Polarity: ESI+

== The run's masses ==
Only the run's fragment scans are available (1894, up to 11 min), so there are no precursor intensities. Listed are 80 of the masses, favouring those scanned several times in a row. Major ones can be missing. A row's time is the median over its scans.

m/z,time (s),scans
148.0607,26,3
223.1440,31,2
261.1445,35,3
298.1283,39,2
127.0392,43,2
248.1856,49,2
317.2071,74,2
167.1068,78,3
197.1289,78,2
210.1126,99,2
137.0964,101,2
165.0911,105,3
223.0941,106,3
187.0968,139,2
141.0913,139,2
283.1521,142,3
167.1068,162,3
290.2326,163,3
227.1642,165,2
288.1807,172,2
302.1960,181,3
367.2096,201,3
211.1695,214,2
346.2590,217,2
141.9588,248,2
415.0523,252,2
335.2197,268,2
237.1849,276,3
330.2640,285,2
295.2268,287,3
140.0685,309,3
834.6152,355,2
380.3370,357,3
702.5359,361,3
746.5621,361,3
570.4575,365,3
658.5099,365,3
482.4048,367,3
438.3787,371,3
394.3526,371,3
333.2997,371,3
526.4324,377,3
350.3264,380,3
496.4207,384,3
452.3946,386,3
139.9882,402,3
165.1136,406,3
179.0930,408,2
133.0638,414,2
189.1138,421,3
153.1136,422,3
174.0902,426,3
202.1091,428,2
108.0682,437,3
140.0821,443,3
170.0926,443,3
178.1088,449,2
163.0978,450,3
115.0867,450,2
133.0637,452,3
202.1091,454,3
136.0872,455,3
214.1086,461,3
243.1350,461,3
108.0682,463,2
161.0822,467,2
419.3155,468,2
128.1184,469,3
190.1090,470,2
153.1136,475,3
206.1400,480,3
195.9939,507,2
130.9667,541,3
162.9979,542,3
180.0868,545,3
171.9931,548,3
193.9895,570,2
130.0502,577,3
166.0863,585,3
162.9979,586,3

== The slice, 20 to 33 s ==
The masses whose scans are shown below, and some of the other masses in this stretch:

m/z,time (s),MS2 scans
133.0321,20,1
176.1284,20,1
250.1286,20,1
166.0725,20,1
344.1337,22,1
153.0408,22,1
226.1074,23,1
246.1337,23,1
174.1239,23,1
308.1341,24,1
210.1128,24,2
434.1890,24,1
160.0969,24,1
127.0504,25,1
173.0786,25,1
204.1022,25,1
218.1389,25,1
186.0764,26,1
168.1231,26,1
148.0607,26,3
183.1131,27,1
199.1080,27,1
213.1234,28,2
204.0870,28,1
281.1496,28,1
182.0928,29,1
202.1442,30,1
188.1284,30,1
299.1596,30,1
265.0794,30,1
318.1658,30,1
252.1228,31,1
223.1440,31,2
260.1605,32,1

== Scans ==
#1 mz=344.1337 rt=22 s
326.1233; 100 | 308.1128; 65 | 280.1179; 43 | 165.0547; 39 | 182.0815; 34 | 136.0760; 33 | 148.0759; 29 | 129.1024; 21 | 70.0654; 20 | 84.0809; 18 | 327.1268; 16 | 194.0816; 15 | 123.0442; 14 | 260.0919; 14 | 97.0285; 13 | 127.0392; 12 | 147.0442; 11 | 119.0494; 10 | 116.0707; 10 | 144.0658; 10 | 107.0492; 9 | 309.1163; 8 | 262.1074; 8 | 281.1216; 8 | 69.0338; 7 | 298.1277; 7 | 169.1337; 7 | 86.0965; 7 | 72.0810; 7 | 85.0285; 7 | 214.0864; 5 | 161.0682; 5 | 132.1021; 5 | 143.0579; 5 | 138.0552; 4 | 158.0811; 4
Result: Likely formula C15H21NO8 ([M+H]+, ion C15H22NO8+). Estimated probability 0.95. Likely class: Carboxylic acids and derivatives.
Structure candidates for C15H21NO8 [M+H]+, most likely first: 0.18 N-(1-deoxy-fructopyranos-1-yl)-tyrosine betaine, O=C(O)C(Cc1ccc(O)cc1)NCC1(O)OCC(O)C(O)C1O; 0.17 N-Fructosyl tyrosine, O=C(O)C(Cc1ccc(O)cc1)NCC1(O)OC(CO)C(O)C1O; 0.03 O=C(O)C(Cc1ccc(O)cc1)NCC(=O)C(O)C(O)C(O)CO; 0.62 not listed
Peaks: 69.0338 C4H5O+; 70.0654 C4H8N+; 72.0810 C4H10N+; 84.0809 C5H10N+; 85.0285 C4H5O2+; 86.0965 C5H12N+; 97.0285 C5H5O2+; 107.0492 C7H7O+; 116.0707 C5H10NO2+; 119.0494 C8H7O+; 123.0442 C7H7O2+; 127.0392 C6H7O3+; 132.1021 C6H14NO2+; 136.0760 C8H10NO+; 138.0552 C7H8NO2+; 144.0658 C6H10NO3+; 147.0442 C9H7O2+; 148.0759 C9H10NO+; 158.0811 C7H12NO3+; 165.0547 C9H9O3+; 182.0815 C9H12NO3+; 194.0816 C10H12NO3+; 214.0864 C13H12NO2+; 260.0919 C14H14NO4+; 262.1074 C14H16NO4+; 280.1179 C14H18NO5+; 308.1128 C15H18NO6+; 326.1233 C15H20NO7+

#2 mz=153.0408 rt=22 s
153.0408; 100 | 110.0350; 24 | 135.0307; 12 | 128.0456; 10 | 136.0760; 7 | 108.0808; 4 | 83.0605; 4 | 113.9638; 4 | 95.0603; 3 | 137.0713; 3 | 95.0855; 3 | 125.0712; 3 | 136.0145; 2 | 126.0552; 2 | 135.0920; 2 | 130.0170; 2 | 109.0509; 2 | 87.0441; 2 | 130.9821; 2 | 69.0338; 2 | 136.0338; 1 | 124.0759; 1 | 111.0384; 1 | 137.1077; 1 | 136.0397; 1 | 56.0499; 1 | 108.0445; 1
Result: Tentatively Oxypurinol, O=c1nc2[nH][nH]cc-2c(=O)[nH]1 (C5H4N4O2, [M+H]+).

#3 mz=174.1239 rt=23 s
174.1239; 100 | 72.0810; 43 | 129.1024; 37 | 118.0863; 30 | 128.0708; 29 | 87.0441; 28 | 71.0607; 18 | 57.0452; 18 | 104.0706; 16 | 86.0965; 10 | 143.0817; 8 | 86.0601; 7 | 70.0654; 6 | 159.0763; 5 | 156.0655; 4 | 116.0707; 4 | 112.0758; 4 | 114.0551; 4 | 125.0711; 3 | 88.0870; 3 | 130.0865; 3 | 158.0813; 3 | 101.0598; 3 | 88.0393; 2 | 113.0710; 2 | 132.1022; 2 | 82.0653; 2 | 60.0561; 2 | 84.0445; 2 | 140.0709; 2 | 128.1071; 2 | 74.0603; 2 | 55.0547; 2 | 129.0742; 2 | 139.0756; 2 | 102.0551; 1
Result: Likely formula C7H15N3O2 ([M+H]+, ion C7H16N3O2+). Estimated probability 0.81. Likely class: Carboxylic acids and derivatives.
Structure candidates for C7H15N3O2 [M+H]+, most likely first: 0.05 CN=C(N)NC(C(=O)O)C(C)C (in silico); 0.04 CN=C(NC)NCCCC(=O)O (in silico); 0.04 NIO, CC(=N)NCCCC(N)C(=O)O; 0.87 not listed
Peaks: 55.0547 C4H7+; 57.0452 C2H5N2+; 70.0654 C4H8N+; 71.0607 C3H7N2+; 72.0810 C4H10N+; 74.0603 C3H8NO+; 82.0653 C5H8N+; 84.0445 C4H6NO+; 86.0601 C4H8NO+; 86.0965 C5H12N+; 87.0441 C4H7O2+; 88.0393 C3H6NO2+; 88.0870 C3H10N3+; 101.0598 C5H9O2+; 104.0706 C4H10NO2+; 112.0758 C6H10NO+; 113.0710 C5H9N2O+; 114.0551 C5H8NO2+; 116.0707 C5H10NO2+; 118.0863 C5H12NO2+; 125.0711 C6H9N2O+; 128.0708 C6H10NO2+; 129.1024 C6H13N2O+; 130.0865 C6H12NO2+; 132.1022 C6H14NO2+; 143.0817 C6H11N2O2+; 174.1239 precursor

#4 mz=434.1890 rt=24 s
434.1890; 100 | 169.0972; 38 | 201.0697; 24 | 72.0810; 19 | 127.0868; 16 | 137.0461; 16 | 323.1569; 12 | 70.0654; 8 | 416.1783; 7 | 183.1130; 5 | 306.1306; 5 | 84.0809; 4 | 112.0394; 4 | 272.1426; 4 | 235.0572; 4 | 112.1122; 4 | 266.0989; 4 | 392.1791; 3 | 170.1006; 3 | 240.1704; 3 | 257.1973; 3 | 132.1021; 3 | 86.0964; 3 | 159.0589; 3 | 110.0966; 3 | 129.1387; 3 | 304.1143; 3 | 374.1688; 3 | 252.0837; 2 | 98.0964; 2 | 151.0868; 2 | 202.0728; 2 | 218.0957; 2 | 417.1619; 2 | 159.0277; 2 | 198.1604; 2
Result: Likely formula C17H31N5O4S2 ([M+H]+, ion C17H32N5O4S2+). Estimated probability 0.86. Likely class: Carboxylic acids and derivatives.
Peaks: 70.0654 C4H8N+; 72.0810 C4H10N+; 84.0809 C5H10N+; 86.0964 C5H12N+; 98.0964 C6H12N+; 110.0966 C7H12N+; 112.0394 C5H6NO2+; 112.1122 C7H14N+; 127.0868 C6H11N2O+; 129.1387 C7H17N2+; 132.1021 C6H14NO2+; 151.0868 C8H11N2O+; 159.0589 C6H11N2OS+; 169.0972 C8H13N2O2+; 183.1130 C9H15N2O2+; 198.1604 C10H20N3O+; 240.1704 C12H22N3O2+; 257.1973 C12H25N4O2+; 266.0989 C9H20N3O2S2+; 272.1426 C12H22N3O2S+; 304.1143 C12H22N3O2S2+; 306.1306 C12H24N3O2S2+; 323.1569 C12H27N4O2S2+; 374.1688 C15H28N5O2S2+; 392.1791 C15H30N5O3S2+; 416.1783 C17H30N5O3S2+; 417.1619 C17H29N4O4S2+; 434.1890 precursor

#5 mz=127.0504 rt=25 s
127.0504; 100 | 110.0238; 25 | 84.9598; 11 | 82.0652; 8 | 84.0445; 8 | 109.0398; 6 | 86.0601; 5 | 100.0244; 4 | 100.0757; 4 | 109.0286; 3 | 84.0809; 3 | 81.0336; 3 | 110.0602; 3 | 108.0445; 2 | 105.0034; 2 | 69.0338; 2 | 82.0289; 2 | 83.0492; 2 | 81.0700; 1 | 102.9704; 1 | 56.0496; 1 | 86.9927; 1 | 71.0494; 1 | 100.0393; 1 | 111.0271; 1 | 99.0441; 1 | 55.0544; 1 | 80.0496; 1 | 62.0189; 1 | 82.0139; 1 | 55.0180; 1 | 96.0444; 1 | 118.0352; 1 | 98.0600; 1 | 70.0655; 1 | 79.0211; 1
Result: Tentatively Thymine, Cc1cnc(O)nc1O (C5H6N2O2, [M+H]+).

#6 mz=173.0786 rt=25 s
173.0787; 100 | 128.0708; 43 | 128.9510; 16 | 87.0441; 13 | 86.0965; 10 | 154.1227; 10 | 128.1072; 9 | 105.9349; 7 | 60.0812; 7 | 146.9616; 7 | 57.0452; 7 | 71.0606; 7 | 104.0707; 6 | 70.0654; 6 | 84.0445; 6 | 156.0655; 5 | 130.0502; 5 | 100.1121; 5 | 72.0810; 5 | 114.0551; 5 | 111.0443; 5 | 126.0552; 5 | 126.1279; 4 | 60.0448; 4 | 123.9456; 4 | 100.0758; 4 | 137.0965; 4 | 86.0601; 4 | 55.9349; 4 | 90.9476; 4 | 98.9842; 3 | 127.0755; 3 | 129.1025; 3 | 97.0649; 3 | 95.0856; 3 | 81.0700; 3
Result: Reads as inorganic or metal-containing ion. A better scan would help confirm this. Estimated probability 0.78.

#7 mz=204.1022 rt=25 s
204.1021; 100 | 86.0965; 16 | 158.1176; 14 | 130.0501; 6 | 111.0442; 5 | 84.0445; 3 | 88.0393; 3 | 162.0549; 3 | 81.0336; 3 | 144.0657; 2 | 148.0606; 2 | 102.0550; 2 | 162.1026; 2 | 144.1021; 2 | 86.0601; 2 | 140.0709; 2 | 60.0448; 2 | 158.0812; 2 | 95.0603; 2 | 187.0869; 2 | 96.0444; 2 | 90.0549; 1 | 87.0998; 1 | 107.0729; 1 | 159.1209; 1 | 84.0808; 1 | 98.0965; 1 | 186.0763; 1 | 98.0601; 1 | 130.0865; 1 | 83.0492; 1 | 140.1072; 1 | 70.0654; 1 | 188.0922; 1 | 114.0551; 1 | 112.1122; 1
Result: Tentative composition C12H14NO2+. A better scan would help confirm this.

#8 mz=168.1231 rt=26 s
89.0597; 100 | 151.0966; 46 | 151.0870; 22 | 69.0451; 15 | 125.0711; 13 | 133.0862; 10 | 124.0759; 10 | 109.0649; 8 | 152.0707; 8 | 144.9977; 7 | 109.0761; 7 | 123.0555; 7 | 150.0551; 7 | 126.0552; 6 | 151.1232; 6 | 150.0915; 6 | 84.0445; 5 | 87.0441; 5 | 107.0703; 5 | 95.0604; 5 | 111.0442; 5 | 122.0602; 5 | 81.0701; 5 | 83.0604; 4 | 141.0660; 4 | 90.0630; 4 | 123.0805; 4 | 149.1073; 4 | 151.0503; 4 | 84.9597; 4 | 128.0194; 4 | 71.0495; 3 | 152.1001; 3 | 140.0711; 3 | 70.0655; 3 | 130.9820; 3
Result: Tentatively Triethylene glycol, OCCOCCOCCO (C6H14O4, [M+NH4]+). Estimated probability 0.69.
Structure candidates for C6H14O4 [M+NH4]+, most likely first: 0.69 Triethylene glycol, OCCOCCOCCO; 0.31 not listed
Peaks: 87.0441 C4H7O2+; 89.0597 C4H9O2+; 107.0703 C4H11O3+; 133.0862 C6H13O3+; 151.0966 C6H15O4+

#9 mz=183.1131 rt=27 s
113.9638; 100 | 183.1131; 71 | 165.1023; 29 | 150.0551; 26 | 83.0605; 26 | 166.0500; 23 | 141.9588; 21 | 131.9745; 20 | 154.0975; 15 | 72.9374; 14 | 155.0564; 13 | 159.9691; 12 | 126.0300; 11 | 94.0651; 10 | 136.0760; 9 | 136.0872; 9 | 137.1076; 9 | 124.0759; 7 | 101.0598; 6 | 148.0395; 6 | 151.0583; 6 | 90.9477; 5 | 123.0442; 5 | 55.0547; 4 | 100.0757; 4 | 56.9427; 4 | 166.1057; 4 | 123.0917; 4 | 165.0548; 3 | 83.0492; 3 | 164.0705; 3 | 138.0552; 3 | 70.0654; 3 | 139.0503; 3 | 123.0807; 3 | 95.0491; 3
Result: Tentative composition C9H15N2O2+. Another ion of the same compound would help confirm this. Some main peaks are unassigned, so the spectrum may be mixed.

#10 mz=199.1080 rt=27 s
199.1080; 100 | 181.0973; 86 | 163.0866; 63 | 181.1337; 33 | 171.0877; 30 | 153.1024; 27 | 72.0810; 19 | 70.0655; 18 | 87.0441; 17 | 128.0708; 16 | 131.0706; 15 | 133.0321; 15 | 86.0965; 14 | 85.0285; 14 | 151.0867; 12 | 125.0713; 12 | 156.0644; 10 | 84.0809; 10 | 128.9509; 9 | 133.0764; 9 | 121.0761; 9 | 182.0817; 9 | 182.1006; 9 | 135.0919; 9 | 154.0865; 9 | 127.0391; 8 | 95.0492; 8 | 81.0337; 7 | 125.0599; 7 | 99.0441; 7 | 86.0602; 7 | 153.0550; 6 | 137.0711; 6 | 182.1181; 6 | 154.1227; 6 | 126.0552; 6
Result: Likely formula C9H14N2O3 ([M+H]+, ion C9H15N2O3+). Estimated probability 0.88.
Structure candidates for C9H14N2O3 [M+H]+, most likely first: 0.08 2-Methyl-3-(2',3',4'-trihydroxybutyl)pyrazine, Cc1nccnc1CC(O)C(O)CO; 0.04 4-(6-methylpyrazin-2-yl)butane-1,2,3-triol, Cc1cncc(CC(O)C(O)CO)n1; 0.88 not listed
Peaks: 70.0655 C4H8N+; 72.0810 C4H10N+; 81.0337 C5H5O+; 84.0809 C5H10N+; 85.0285 C4H5O2+; 86.0602 C4H8NO+; 86.0965 C5H12N+; 87.0441 C4H7O2+; 95.0492 C6H7O+; 99.0441 C5H7O2+; 121.0761 C7H9N2+; 125.0599 C7H9O2+; 125.0713 C6H9N2O+; 126.0552 C6H8NO2+; 127.0391 C6H7O3+; 128.0708 C6H10NO2+; 131.0706 C6H11O3+; 133.0764 C8H9N2+; 135.0919 C8H11N2+; 137.0711 C7H9N2O+; 151.0867 C8H11N2O+; 153.0550 C8H9O3+; 153.1024 C8H13N2O+; 154.0865 C8H12NO2+; 163.0866 C9H11N2O+; 181.0973 C9H13N2O2+; 182.0817 C9H12NO3+; 199.1080 precursor

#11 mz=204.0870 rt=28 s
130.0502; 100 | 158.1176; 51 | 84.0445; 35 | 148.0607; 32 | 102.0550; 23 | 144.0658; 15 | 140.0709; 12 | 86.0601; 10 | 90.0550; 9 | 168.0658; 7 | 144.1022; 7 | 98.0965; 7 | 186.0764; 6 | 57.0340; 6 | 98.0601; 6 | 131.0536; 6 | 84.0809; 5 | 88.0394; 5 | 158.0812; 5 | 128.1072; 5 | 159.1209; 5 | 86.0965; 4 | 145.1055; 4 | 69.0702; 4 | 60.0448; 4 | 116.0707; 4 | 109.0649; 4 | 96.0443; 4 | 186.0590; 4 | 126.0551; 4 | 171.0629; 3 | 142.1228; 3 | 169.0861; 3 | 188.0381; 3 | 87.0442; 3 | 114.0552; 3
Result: Tentatively 2-(propanoylamino)pentanedioic acid, CCC(=O)NC(CCC(=O)O)C(=O)O or a related isomer (C8H13NO5, [M+H]+). Estimated probability 0.59. Likely class: Carboxylic acids and derivatives.
Structure candidates for C8H13NO5 [M+H]+, most likely first: 0.42 2-(propanoylamino)pentanedioic acid, CCC(=O)NC(CCC(=O)O)C(=O)O; 0.58 not listed
Peaks: 57.0340 C3H5O+; 60.0448 C2H6NO+; 69.0702 C5H9+; 84.0445 C4H6NO+; 84.0809 C5H10N+; 86.0601 C4H8NO+; 86.0965 C5H12N+; 88.0394 C3H6NO2+; 90.0550 C3H8NO2+; 98.0601 C5H8NO+; 98.0965 C6H12N+; 102.0550 C4H8NO2+; 109.0649 C7H9O+; 116.0707 C5H10NO2+; 130.0502 C5H8NO3+; 140.0709 C7H10NO2+; 144.0658 C6H10NO3+; 148.0607 C5H10NO4+; 158.0812 C7H12NO3+; 168.0658 C8H10NO3+; 186.0764 C8H12NO4+

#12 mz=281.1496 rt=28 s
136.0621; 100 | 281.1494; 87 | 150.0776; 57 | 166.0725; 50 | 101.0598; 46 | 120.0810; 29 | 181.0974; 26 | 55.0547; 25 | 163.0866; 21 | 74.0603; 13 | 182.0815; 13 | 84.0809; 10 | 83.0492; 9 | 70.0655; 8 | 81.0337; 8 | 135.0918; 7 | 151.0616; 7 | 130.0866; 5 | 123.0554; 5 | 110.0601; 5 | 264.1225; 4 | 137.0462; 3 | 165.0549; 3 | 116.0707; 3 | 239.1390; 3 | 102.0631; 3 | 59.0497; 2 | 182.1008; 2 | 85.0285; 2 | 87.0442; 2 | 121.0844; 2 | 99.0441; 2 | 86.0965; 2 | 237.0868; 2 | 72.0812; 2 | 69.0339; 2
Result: Ion formula C14H21N2O4+; adduct and structure open. A better scan would help confirm this.

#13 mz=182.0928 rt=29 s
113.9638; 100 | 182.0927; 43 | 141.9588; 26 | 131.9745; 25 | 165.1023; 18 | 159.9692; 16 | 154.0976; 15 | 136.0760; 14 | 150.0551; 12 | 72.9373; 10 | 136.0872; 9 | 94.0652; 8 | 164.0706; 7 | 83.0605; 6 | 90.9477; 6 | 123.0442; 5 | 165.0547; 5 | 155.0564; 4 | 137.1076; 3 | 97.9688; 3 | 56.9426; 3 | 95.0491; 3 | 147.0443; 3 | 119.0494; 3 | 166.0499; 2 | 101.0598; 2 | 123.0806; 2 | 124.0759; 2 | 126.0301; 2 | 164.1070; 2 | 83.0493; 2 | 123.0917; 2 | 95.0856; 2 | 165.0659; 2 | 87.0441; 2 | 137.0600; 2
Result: Tentative composition C8H12N3O2+. Another ion of the same compound would help confirm this. Some main peaks are unassigned, so the spectrum may be mixed.

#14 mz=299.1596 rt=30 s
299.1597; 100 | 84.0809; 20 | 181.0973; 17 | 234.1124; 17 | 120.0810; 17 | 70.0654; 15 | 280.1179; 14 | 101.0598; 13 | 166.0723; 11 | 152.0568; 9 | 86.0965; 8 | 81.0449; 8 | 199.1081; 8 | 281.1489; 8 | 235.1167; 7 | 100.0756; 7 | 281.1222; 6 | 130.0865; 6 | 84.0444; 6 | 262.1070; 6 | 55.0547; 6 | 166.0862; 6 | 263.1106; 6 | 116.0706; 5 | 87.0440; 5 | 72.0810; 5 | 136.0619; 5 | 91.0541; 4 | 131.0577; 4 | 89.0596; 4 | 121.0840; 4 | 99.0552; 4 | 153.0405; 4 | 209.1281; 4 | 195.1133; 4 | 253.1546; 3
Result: Tentative composition C14H23N2O5+. Another ion of the same compound would help confirm this. Estimated probability 0.71.
Peaks: 55.0547 C4H7+; 70.0654 C4H8N+; 72.0810 C4H10N+; 81.0449 C4H5N2+; 84.0444 C4H6NO+; 84.0809 C5H10N+; 86.0965 C5H12N+; 87.0440 C4H7O2+; 89.0596 C4H9O2+; 91.0541 C7H7+; 99.0552 C4H7N2O+; 100.0756 C5H10NO+; 101.0598 C5H9O2+; 116.0706 C5H10NO2+; 120.0810 C8H10N+; 130.0865 C6H12NO2+; 166.0862 C9H12NO2+; 181.0973 C9H13N2O2+; 195.1133 C10H15N2O2+; 199.1081 C9H15N2O3+; 209.1281 C11H17N2O2+; 234.1124 C13H16NO3+; 253.1546 C13H21N2O3+; 281.1489 C14H21N2O4+; 299.1597 precursor

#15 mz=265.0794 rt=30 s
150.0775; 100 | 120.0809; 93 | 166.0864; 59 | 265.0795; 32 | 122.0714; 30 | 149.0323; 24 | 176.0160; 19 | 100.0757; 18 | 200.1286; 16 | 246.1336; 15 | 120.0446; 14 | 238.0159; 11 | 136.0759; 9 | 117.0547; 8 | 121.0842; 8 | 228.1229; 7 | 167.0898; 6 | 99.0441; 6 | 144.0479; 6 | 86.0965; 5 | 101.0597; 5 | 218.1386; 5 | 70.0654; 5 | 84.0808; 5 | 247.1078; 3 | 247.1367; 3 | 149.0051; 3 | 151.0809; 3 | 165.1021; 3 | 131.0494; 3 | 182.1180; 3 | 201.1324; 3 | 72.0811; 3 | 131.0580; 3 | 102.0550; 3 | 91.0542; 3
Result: Ion formula C10H14N2NaO5+; adduct and structure open. Estimated probability 0.95.
Peaks: 70.0654 C4H8N+; 84.0808 C5H10N+; 86.0965 C5H12N+; 99.0441 C5H7O2+; 100.0757 C5H10NO+; 101.0597 C5H9O2+; 117.0547 C5H9O3+; 120.0446 C7H6NO+; 120.0809 C8H10N+; 136.0759 C8H10NO+; 149.0323 C5H6N2NaO2+; 166.0864 C9H12NO2+; 265.0795 precursor

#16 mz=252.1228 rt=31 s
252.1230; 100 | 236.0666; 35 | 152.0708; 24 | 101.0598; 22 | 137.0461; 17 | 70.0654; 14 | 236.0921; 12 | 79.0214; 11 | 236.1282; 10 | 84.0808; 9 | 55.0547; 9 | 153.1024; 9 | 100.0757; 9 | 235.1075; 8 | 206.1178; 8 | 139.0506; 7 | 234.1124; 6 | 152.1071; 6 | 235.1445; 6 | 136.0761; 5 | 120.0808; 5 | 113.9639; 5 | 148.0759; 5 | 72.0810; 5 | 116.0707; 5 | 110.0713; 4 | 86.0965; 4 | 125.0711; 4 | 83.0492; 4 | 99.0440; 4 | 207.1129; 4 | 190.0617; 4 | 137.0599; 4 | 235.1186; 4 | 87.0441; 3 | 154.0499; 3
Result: Tentative composition C13H18NO4+. Estimated probability 0.81.
Peaks: 55.0547 C4H7+; 70.0654 C4H8N+; 72.0810 C4H10N+; 83.0492 C5H7O+; 84.0808 C5H10N+; 86.0965 C5H12N+; 87.0441 C4H7O2+; 99.0440 C5H7O2+; 100.0757 C5H10NO+; 101.0598 C5H9O2+; 116.0707 C5H10NO2+; 120.0808 C8H10N+; 136.0761 C8H10NO+; 137.0599 C8H9O2+; 148.0759 C9H10NO+; 152.0708 C8H10NO2+; 152.1071 C9H14NO+; 154.0499 C7H8NO3+; 190.0617 C11H10O3+•; 206.1178 C12H16NO2+; 234.1124 C13H16NO3+; 236.0921 C12H14NO4+; 252.1230 precursor

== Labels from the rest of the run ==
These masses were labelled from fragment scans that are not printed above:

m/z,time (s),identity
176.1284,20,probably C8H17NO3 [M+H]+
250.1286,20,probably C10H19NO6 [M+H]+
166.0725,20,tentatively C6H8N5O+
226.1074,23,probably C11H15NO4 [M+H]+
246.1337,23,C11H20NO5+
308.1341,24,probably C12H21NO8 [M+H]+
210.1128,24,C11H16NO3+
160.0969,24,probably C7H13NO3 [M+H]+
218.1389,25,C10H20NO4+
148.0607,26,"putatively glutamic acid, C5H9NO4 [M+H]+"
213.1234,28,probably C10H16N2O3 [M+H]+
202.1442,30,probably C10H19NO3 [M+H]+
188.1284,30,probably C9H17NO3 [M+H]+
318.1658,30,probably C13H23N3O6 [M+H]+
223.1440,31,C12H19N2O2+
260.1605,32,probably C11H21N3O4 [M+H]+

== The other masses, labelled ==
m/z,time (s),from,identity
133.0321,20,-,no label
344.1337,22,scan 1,probably C15H21NO8 [M+H]+
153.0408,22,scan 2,"tentatively Oxypurinol, C5H4N4O2 [M+H]+"
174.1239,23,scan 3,probably C7H15N3O2 [M+H]+
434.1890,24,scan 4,probably C17H31N5O4S2 [M+H]+
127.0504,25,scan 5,"tentatively Thymine, C5H6N2O2 [M+H]+"
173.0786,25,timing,"probably [M+Na]+ of the molecule that gives 168.1231 (tentatively Triethylene glycol), usually a lab contaminant"
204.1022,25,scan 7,tentatively C12H14NO2+
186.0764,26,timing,probably [M+H-H2O]+ of the molecule that gives 204.0870 (tentatively 2-(propanoylamino)pentanedioic acid or an isomer)
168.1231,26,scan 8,"tentatively Triethylene glycol, C6H14O4 [M+NH4]+, usually a lab contaminant"
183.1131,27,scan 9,tentatively C9H15N2O2+ (the spectrum may be mixed)
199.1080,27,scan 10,probably C9H14N2O3 [M+H]+
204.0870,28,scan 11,"tentatively 2-(propanoylamino)pentanedioic acid or an isomer, C8H13NO5 [M+H]+"
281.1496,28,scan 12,probably C14H21N2O4+
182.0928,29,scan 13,tentatively C8H12N3O2+ (the spectrum may be mixed)
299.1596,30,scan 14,tentatively C14H23N2O5+
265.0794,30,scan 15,C10H14N2NaO5+
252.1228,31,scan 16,tentatively C13H18NO4+

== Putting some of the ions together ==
- At 26 s, 2 masses probably come from one molecule, tentatively Triethylene glycol (C6H14O4), usually a lab contaminant: 168.1231 [M+NH4]+ and 173.0786 [M+Na]+.
- At 28 s, 2 masses probably come from one molecule, tentatively 2-(propanoylamino)pentanedioic acid or an isomer (C8H13NO5): 204.0870 [M+H]+ and 186.0764 [M+H-H2O]+.